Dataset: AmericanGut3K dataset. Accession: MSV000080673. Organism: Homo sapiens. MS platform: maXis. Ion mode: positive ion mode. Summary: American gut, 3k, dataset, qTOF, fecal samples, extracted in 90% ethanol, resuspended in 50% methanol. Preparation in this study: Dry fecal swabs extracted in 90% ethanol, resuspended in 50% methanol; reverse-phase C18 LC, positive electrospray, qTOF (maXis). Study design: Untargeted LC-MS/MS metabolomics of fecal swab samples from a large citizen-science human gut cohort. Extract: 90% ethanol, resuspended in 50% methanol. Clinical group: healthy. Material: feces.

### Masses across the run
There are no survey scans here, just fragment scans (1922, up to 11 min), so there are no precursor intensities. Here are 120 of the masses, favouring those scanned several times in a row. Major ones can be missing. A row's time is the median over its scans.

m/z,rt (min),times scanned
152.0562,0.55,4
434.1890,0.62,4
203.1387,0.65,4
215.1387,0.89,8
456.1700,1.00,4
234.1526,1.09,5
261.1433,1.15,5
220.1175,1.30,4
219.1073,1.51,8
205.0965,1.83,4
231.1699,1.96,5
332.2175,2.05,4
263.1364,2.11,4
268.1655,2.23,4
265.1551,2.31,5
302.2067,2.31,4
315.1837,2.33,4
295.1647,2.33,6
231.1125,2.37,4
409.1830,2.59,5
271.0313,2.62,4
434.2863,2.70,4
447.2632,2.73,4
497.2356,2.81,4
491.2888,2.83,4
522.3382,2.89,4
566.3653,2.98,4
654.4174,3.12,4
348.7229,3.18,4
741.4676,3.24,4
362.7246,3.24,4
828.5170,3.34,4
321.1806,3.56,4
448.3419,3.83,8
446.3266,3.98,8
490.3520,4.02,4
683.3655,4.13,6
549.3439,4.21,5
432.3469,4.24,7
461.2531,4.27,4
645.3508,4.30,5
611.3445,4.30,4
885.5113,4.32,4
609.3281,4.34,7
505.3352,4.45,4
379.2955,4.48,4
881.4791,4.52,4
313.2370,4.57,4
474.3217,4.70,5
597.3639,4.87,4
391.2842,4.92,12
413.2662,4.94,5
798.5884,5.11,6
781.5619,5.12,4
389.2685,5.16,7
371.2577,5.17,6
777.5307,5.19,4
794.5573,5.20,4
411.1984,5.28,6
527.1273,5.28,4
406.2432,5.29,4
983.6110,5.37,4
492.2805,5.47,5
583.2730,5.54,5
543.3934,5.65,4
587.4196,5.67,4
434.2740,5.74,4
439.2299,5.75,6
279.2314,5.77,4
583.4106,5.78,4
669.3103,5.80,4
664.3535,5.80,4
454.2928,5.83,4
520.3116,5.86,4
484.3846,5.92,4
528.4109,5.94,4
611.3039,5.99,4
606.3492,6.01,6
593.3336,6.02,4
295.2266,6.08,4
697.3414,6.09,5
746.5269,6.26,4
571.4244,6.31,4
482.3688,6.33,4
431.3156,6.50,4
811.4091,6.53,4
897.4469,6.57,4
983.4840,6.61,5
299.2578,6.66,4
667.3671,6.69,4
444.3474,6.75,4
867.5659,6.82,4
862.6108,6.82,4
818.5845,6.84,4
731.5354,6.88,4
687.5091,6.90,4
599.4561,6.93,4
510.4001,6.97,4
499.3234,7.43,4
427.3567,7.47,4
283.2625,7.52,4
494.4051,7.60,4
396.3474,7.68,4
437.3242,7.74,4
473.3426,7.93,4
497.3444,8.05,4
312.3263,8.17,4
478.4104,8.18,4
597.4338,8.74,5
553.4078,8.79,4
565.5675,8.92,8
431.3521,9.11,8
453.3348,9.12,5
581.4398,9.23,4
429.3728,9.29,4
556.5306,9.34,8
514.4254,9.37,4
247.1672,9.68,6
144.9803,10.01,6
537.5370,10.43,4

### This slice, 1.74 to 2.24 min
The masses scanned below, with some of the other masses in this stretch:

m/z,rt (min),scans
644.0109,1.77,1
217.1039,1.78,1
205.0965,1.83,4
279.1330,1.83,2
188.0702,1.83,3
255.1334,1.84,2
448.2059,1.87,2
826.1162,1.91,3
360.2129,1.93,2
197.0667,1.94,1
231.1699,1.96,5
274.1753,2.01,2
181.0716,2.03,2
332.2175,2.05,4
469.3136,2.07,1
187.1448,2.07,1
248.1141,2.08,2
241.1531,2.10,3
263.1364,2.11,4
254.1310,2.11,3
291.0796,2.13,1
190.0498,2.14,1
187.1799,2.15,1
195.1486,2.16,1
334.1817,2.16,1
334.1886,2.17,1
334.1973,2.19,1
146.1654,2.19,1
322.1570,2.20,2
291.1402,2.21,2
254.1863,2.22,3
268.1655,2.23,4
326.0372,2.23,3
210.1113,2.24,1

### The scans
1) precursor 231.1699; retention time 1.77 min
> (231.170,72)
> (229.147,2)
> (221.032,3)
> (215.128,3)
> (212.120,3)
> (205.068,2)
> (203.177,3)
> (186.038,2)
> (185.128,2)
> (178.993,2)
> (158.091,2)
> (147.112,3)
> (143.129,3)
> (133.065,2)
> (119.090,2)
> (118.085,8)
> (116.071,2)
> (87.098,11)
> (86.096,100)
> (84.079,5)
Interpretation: Likely formula C11H22N2O3 ([M+H]+, ion C11H23N2O3+). Estimated probability 0.93. Class: Carboxylic acids and derivatives. A better scan would help confirm this.
Peak assignments: 231.170 = precursor | 118.085 = C5H12NO2+ | 86.096 = C5H12N+

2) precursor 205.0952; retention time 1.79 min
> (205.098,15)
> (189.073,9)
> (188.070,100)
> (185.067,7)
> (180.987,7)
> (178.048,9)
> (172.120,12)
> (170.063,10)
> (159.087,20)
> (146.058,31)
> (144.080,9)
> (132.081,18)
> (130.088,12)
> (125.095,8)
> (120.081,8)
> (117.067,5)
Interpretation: Precursor loses NH3 to 188.070. Small ions: 144.080 C10H10N+, 120.081 C8H10N+.

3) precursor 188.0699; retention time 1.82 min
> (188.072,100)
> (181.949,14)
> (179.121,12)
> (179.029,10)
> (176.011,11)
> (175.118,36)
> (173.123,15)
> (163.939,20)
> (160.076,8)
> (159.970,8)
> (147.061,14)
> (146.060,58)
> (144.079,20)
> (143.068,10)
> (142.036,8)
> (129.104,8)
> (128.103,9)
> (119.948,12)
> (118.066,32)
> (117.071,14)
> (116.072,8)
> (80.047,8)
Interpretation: Composition C11H10NO2+; not identified further.

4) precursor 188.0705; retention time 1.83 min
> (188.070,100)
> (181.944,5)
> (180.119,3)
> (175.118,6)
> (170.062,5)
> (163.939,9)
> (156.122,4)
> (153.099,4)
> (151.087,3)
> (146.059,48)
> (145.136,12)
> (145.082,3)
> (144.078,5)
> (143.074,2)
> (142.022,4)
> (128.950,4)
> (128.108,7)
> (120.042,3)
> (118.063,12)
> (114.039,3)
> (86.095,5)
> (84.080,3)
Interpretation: Composition C11H10NO2+; not identified further.

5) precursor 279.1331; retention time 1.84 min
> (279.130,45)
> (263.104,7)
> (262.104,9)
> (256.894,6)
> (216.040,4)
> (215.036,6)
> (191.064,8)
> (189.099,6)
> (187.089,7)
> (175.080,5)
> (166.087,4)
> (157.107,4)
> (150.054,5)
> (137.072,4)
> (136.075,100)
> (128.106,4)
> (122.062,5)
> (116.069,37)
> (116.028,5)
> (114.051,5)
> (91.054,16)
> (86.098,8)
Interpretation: [M+H]+ of C14H18N2O4; a weak lead is tyrosyl-proline, NC(Cc1ccc(O)cc1)C(=O)N1CCCC1C(=O)O or something close to it. Estimated probability 0.51. Class: Carboxylic acids and derivatives.
Peak assignments: 279.130 = precursor | 166.087 = C9H12NO2+ | 150.054 = C8H8NO2+ | 136.075 = C8H10NO+ | 128.106 = C7H14NO+ | 116.069 = C5H10NO2+ | 91.054 = C7H7+

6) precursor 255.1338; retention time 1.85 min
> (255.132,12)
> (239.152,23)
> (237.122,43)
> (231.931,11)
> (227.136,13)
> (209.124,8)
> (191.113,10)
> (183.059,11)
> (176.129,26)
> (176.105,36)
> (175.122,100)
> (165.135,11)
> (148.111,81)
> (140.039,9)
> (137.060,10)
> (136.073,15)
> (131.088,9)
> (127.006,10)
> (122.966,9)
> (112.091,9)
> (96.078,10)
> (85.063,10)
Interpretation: [M+H]+ of C12H18N2O4, probably pyrraline, NC(CCCCn1c(C=O)ccc1CO)C(=O)O. Estimated probability 0.82. Class: Carboxylic acids and derivatives.
Peak assignments: 255.132 = precursor | 237.122 = C12H17N2O3+ (H2O lost) | 175.122 = C11H15N2+ (CH4O4 lost) | 148.111 = C10H14N+ | 137.060 = C8H9O2+
Ranked candidates for C12H18N2O4 [M+H]+: 82% pyrraline, NC(CCCCn1c(C=O)ccc1CO)C(=O)O | 18% none of these

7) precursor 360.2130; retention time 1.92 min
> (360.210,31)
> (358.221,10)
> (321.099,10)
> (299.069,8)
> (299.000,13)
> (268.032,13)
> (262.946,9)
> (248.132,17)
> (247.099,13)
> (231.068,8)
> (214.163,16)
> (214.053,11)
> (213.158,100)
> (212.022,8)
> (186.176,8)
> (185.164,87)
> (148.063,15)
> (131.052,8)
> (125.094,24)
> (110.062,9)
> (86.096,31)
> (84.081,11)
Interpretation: Best ion formula, uncertain: C16H30N3O6+.

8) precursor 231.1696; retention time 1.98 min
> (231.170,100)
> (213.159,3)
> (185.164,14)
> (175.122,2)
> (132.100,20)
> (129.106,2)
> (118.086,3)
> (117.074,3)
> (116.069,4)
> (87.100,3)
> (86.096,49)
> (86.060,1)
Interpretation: Likely formula C11H22N2O3 ([M+H]+, ion C11H23N2O3+). Estimated probability 0.98.
Peak assignments: 231.170 = precursor | 213.159 = C11H21N2O2+ (H2O lost) | 185.164 = C10H21N2O+ (CH2O2 lost) | 118.086 = C5H12NO2+ | 116.069 = C5H10NO2+ | 86.096 = C5H12N+

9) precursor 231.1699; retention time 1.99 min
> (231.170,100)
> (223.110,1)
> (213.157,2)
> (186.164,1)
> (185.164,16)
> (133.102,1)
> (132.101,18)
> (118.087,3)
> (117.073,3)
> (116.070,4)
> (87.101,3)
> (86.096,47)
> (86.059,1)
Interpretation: Likely formula C11H22N2O3 ([M+H]+, ion C11H23N2O3+). Estimated probability 0.99. Class: Carboxylic acids and derivatives.
Peak assignments: 231.170 = precursor | 185.164 = C10H21N2O+ (CH2O2 lost) | 132.101 = C6H14NO2+ (C5H9NO lost) | 118.087 = C5H12NO2+ | 116.070 = C5H10NO2+ | 86.096 = C5H12N+

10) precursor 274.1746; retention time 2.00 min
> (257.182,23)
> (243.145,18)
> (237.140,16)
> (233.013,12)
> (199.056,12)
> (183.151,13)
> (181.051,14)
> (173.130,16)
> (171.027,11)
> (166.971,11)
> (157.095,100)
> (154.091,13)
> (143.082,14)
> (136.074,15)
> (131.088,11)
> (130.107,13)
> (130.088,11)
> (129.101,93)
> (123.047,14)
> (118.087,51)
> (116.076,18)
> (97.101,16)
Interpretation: Small ions: 118.087 C5H12NO2+, 97.101 C7H13+.

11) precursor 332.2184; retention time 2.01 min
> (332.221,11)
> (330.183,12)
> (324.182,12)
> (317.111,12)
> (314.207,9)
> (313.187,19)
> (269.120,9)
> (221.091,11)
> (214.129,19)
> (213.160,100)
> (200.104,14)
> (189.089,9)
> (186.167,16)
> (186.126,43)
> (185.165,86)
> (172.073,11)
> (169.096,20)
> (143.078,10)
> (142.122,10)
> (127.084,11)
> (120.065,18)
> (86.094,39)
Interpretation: Best ion formula, uncertain: C15H30N3O5+. Estimated probability 0.86.
Peak assignments: 332.221 = precursor | 314.207 = C15H28N3O4+ (H2O lost) | 213.160 = C11H21N2O2+ | 185.165 = C10H21N2O+ | 169.096 = C8H13N2O2+ | 142.122 = C8H16NO+ | 120.065 = C4H10NO3+
Ranked candidates for C15H29N3O5 [M+H]+: 14% Leu-Val-Thr, CC(C)CC(N)C(=O)NC(C(=O)NC(C(=O)O)C(C)O)C(C)C | 6% Val-Leu-Thr, CC(C)CC(NC(=O)C(N)C(C)C)C(=O)NC(C(=O)O)C(C)O | 6% Val-Ile-Thr, CCC(C)C(NC(=O)C(N)C(C)C)C(=O)NC(C(=O)O)C(C)O | 5% Ile-Val-Thr, CCC(C)C(N)C(=O)NC(C(=O)NC(C(=O)O)C(C)O)C(C)C | 69% none of these

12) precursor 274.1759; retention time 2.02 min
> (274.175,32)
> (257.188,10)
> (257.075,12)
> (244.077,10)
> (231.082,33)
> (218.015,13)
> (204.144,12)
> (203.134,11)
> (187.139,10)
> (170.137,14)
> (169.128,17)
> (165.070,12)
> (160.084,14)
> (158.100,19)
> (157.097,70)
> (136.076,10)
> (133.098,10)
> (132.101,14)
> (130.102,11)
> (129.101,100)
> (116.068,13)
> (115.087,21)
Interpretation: Best ion formula, uncertain: C12H24N3O4+. Estimated probability 0.57. Class: Carboxylic acids and derivatives.
Peak assignments: 274.175 = precursor | 157.097 = C7H13N2O2+ | 136.076 = C8H10NO+ | 133.098 = C5H13N2O2+ | 132.101 = C6H14NO2+ | 129.101 = C6H13N2O+ | 115.087 = C5H11N2O+

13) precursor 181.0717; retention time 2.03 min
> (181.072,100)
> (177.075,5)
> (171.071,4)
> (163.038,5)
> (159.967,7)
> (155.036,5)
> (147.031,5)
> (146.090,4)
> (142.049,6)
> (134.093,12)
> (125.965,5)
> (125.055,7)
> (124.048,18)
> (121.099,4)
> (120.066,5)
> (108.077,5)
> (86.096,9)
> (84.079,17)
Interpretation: Best ion formula, uncertain: C7H9N4O2+. A better scan would help confirm this.

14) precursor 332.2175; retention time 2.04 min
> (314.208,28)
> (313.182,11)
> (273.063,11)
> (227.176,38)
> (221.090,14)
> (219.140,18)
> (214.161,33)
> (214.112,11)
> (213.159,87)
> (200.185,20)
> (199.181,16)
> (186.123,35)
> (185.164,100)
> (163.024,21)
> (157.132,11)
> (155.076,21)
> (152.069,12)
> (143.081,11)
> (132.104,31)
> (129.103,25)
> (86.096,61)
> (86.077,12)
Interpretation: Best ion formula, uncertain: C15H30N3O5+. Estimated probability 0.83.
Peak assignments: 314.208 = C15H28N3O4+ (H2O lost) | 227.176 = C12H23N2O2+ | 213.159 = C11H21N2O2+ | 199.181 = C11H23N2O+ | 186.123 = C8H16N3O2+ | 185.164 = C10H21N2O+ | 143.081 = C6H11N2O2+ | 86.096 = C5H12N+

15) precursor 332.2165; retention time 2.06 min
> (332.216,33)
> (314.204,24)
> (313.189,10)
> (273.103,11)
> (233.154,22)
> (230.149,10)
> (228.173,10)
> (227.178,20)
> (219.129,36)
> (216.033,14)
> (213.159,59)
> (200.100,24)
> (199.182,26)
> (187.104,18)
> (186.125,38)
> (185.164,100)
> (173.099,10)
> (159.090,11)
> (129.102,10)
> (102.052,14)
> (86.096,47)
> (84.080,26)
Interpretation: Best ion formula, uncertain: C15H30N3O5+. A better scan would help confirm this. Estimated probability 0.81.
Peak assignments: 332.216 = precursor | 230.149 = C10H20N3O3+ | 213.159 = C11H21N2O2+ | 185.164 = C10H21N2O+ | 129.102 = C6H13N2O+ | 86.096 = C5H12N+ | 84.080 = C5H10N+

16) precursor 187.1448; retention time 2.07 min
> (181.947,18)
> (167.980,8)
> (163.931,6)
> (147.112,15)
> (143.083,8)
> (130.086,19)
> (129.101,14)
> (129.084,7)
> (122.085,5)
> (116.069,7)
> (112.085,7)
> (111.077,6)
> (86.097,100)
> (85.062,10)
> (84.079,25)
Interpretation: [M+H]+ of C9H18N2O2, probably N-(5-acetamidopentyl)acetamide, CC(=O)NCCCCCNC(C)=O. Estimated probability 0.85. Class: Carboxylic acids and derivatives. A better scan would help confirm this.
Peak assignments: 147.112 = C6H15N2O2+ (C3H4 lost) | 130.086 = C6H12NO2+ (C3H7N lost) | 129.101 = C6H13N2O+ (C3H6O lost) | 86.097 = C5H12N+
Ranked candidates for C9H18N2O2 [M+H]+: 85% N-(5-acetamidopentyl)acetamide, CC(=O)NCCCCCNC(C)=O | 15% none of these

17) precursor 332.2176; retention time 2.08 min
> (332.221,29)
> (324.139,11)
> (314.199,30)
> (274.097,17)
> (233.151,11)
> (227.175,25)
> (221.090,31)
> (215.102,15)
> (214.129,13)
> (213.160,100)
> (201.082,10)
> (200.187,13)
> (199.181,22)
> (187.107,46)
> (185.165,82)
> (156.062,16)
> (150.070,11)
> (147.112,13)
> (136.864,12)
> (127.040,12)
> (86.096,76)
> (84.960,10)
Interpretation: Best ion formula, uncertain: C15H30N3O5+. Estimated probability 0.80.
Peak assignments: 332.221 = precursor | 233.151 = C13H19N3O+• | 227.175 = C12H23N2O2+ | 215.102 = C9H15N2O4+ | 213.160 = C11H21N2O2+ | 199.181 = C11H23N2O+ | 187.107 = C8H15N2O3+ | 185.165 = C10H21N2O+ | 147.112 = C6H15N2O2+ | 86.096 = C5H12N+
Ranked candidates for C15H29N3O5 [M+H]+: 19% Leu-Val-Thr, CC(C)CC(N)C(=O)NC(C(=O)NC(C(=O)O)C(C)O)C(C)C | 6% Ile-Leu-Ser, CCC(C)C(N)C(=O)NC(CC(C)C)C(=O)NC(CO)C(=O)O | 5% Leu-Leu-Ser, CC(C)CC(N)C(=O)NC(CC(C)C)C(=O)NC(CO)C(=O)O | 70% none of these

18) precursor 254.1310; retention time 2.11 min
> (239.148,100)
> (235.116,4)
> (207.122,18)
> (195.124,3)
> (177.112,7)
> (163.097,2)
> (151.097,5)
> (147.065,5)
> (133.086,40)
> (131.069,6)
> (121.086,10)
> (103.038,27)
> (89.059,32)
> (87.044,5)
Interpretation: Unknown.

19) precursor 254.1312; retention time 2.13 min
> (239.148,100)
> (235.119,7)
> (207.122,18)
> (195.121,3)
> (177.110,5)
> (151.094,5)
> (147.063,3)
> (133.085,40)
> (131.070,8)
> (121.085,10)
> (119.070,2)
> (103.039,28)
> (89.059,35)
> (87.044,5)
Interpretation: Unknown.

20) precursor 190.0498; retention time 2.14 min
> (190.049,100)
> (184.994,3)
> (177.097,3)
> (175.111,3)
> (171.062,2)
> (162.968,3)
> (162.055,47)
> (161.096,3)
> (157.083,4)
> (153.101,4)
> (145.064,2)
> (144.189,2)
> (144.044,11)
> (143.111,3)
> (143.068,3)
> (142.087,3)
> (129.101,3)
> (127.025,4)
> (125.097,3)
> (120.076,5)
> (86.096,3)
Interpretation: Likely formula C10H7NO3 ([M+H]+, ion C10H8NO3+). Estimated probability 0.90.
Peak assignments: 190.049 = precursor | 162.055 = C9H8NO2+ (CO lost) | 144.044 = C9H6NO+ (CH2O2 lost)
Ranked candidates for C10H7NO3 [M+H]+: 19% Kynurenic acid, O=C(O)c1cc(=O)c2ccccc2[nH]1 | 8% 8-hydroxy-2-quinolinecarboxylic acid, O=C(O)c1ccc2cccc(O)c2n1 | 4% 8-hydroxy-2-methylquinoline-5,6-dione, Cc1ccc2c(n1)C(O)=CC(=O)C2=O | 69% none of these

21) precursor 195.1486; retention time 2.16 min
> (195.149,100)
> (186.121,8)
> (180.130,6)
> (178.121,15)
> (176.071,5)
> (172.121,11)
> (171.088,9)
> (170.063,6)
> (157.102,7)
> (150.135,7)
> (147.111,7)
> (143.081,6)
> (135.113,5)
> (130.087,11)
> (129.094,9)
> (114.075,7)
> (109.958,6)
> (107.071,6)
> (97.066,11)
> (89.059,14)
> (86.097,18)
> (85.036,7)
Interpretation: Precursor loses NH3 to 178.121.

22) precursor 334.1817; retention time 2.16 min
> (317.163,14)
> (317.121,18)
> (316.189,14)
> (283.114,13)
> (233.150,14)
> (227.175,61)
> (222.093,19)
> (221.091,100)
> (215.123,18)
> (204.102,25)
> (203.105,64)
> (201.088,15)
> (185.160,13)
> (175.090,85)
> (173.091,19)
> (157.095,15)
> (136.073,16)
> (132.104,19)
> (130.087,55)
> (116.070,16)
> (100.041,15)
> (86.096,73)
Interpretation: Small ions: 130.087 C6H12NO2+, 116.070 C5H10NO2+, 86.096 C5H12N+. Commonly read as 86.096 (leucine or isoleucine immonium), though other structures fit.

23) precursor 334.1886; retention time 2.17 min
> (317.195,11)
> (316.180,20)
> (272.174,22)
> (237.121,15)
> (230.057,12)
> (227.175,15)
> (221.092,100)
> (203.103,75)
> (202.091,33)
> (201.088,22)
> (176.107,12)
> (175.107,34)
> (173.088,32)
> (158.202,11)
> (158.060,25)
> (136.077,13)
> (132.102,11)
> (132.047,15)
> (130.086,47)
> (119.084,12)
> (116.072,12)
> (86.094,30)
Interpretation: Small ions: 132.102 C6H14NO2+.

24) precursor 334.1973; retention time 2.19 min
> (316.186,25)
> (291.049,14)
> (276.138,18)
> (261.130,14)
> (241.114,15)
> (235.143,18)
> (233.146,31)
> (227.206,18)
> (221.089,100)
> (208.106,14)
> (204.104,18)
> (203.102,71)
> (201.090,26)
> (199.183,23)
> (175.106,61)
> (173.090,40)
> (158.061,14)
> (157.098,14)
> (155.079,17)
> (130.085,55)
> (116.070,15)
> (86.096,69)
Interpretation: Best ion formula, uncertain: C14H28N3O6+. Estimated probability 0.83.
Peak assignments: 316.186 = C14H26N3O5+ (H2O lost) | 235.143 = C13H19N2O2+ | 203.102 = C8H15N2O4+ | 130.085 = C6H12NO2+ | 116.070 = C5H10NO2+ | 86.096 = C5H12N+
Ranked candidates for C14H27N3O6 [M+H]+: 6% Thr-Thr-Ile, CCC(C)C(NC(=O)C(NC(=O)C(N)C(C)O)C(C)O)C(=O)O | 4% Ile-Thr-Thr, CCC(C)C(N)C(=O)NC(C(=O)NC(C(=O)O)C(C)O)C(C)O | 90% none of these

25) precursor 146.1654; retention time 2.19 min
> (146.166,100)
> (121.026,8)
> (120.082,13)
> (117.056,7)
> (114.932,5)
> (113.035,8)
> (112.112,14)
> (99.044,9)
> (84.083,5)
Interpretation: Best ion formula, uncertain: C7H20N3+.

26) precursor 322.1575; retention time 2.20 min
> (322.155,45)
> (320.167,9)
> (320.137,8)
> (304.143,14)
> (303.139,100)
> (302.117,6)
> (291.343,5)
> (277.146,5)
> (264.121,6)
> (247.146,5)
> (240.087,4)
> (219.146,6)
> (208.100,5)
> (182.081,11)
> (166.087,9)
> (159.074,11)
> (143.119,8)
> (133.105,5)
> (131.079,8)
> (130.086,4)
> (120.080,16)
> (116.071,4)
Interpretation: Candidate ion formulas, none certain: C16H21FN3O3+, score 0.83. Top candidate: [M+H]+ of C16H20FN3O3. Assuming C16H21FN3O3+: assigned product ions: 182.081 C9H12NO3+, 166.087 C6H13FNO3+, 143.119 C7H15N2O+, 130.086 C6H12NO2+, 120.080 C8H10N+, 116.071 C5H10NO2+.

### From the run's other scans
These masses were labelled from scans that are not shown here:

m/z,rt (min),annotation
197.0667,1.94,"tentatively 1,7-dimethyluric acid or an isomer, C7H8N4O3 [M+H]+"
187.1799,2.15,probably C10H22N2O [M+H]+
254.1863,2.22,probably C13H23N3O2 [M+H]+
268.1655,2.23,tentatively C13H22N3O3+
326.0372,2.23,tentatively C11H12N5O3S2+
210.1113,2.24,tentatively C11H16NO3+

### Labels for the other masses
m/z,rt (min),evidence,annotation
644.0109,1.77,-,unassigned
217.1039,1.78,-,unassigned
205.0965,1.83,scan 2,unassigned
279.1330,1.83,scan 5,"tentatively tyrosyl-proline or an isomer, C14H18N2O4 [M+H]+"
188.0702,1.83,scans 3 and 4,probably C11H10NO2+
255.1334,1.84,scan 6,"likely pyrraline, C12H18N2O4 [M+H]+"
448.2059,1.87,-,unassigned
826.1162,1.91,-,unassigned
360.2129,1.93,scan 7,tentatively C16H30N3O6+
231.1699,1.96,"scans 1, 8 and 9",probably C11H22N2O3 [M+H]+
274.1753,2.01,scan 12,tentatively C12H24N3O4+
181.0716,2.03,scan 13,tentatively C7H9N4O2+
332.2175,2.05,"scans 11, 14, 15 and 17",tentatively C15H30N3O5+
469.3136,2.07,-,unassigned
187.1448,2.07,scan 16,"likely N-(5-acetamidopentyl)acetamide, C9H18N2O2 [M+H]+"
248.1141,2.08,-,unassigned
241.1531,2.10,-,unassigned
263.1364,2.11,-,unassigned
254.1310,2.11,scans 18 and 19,unassigned
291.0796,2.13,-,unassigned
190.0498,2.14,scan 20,probably C10H7NO3 [M+H]+
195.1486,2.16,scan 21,unassigned
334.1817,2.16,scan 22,unassigned
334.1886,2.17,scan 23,unassigned
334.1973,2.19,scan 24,tentatively C14H28N3O6+
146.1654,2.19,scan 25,tentatively C7H20N3+
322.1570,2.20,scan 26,unassigned
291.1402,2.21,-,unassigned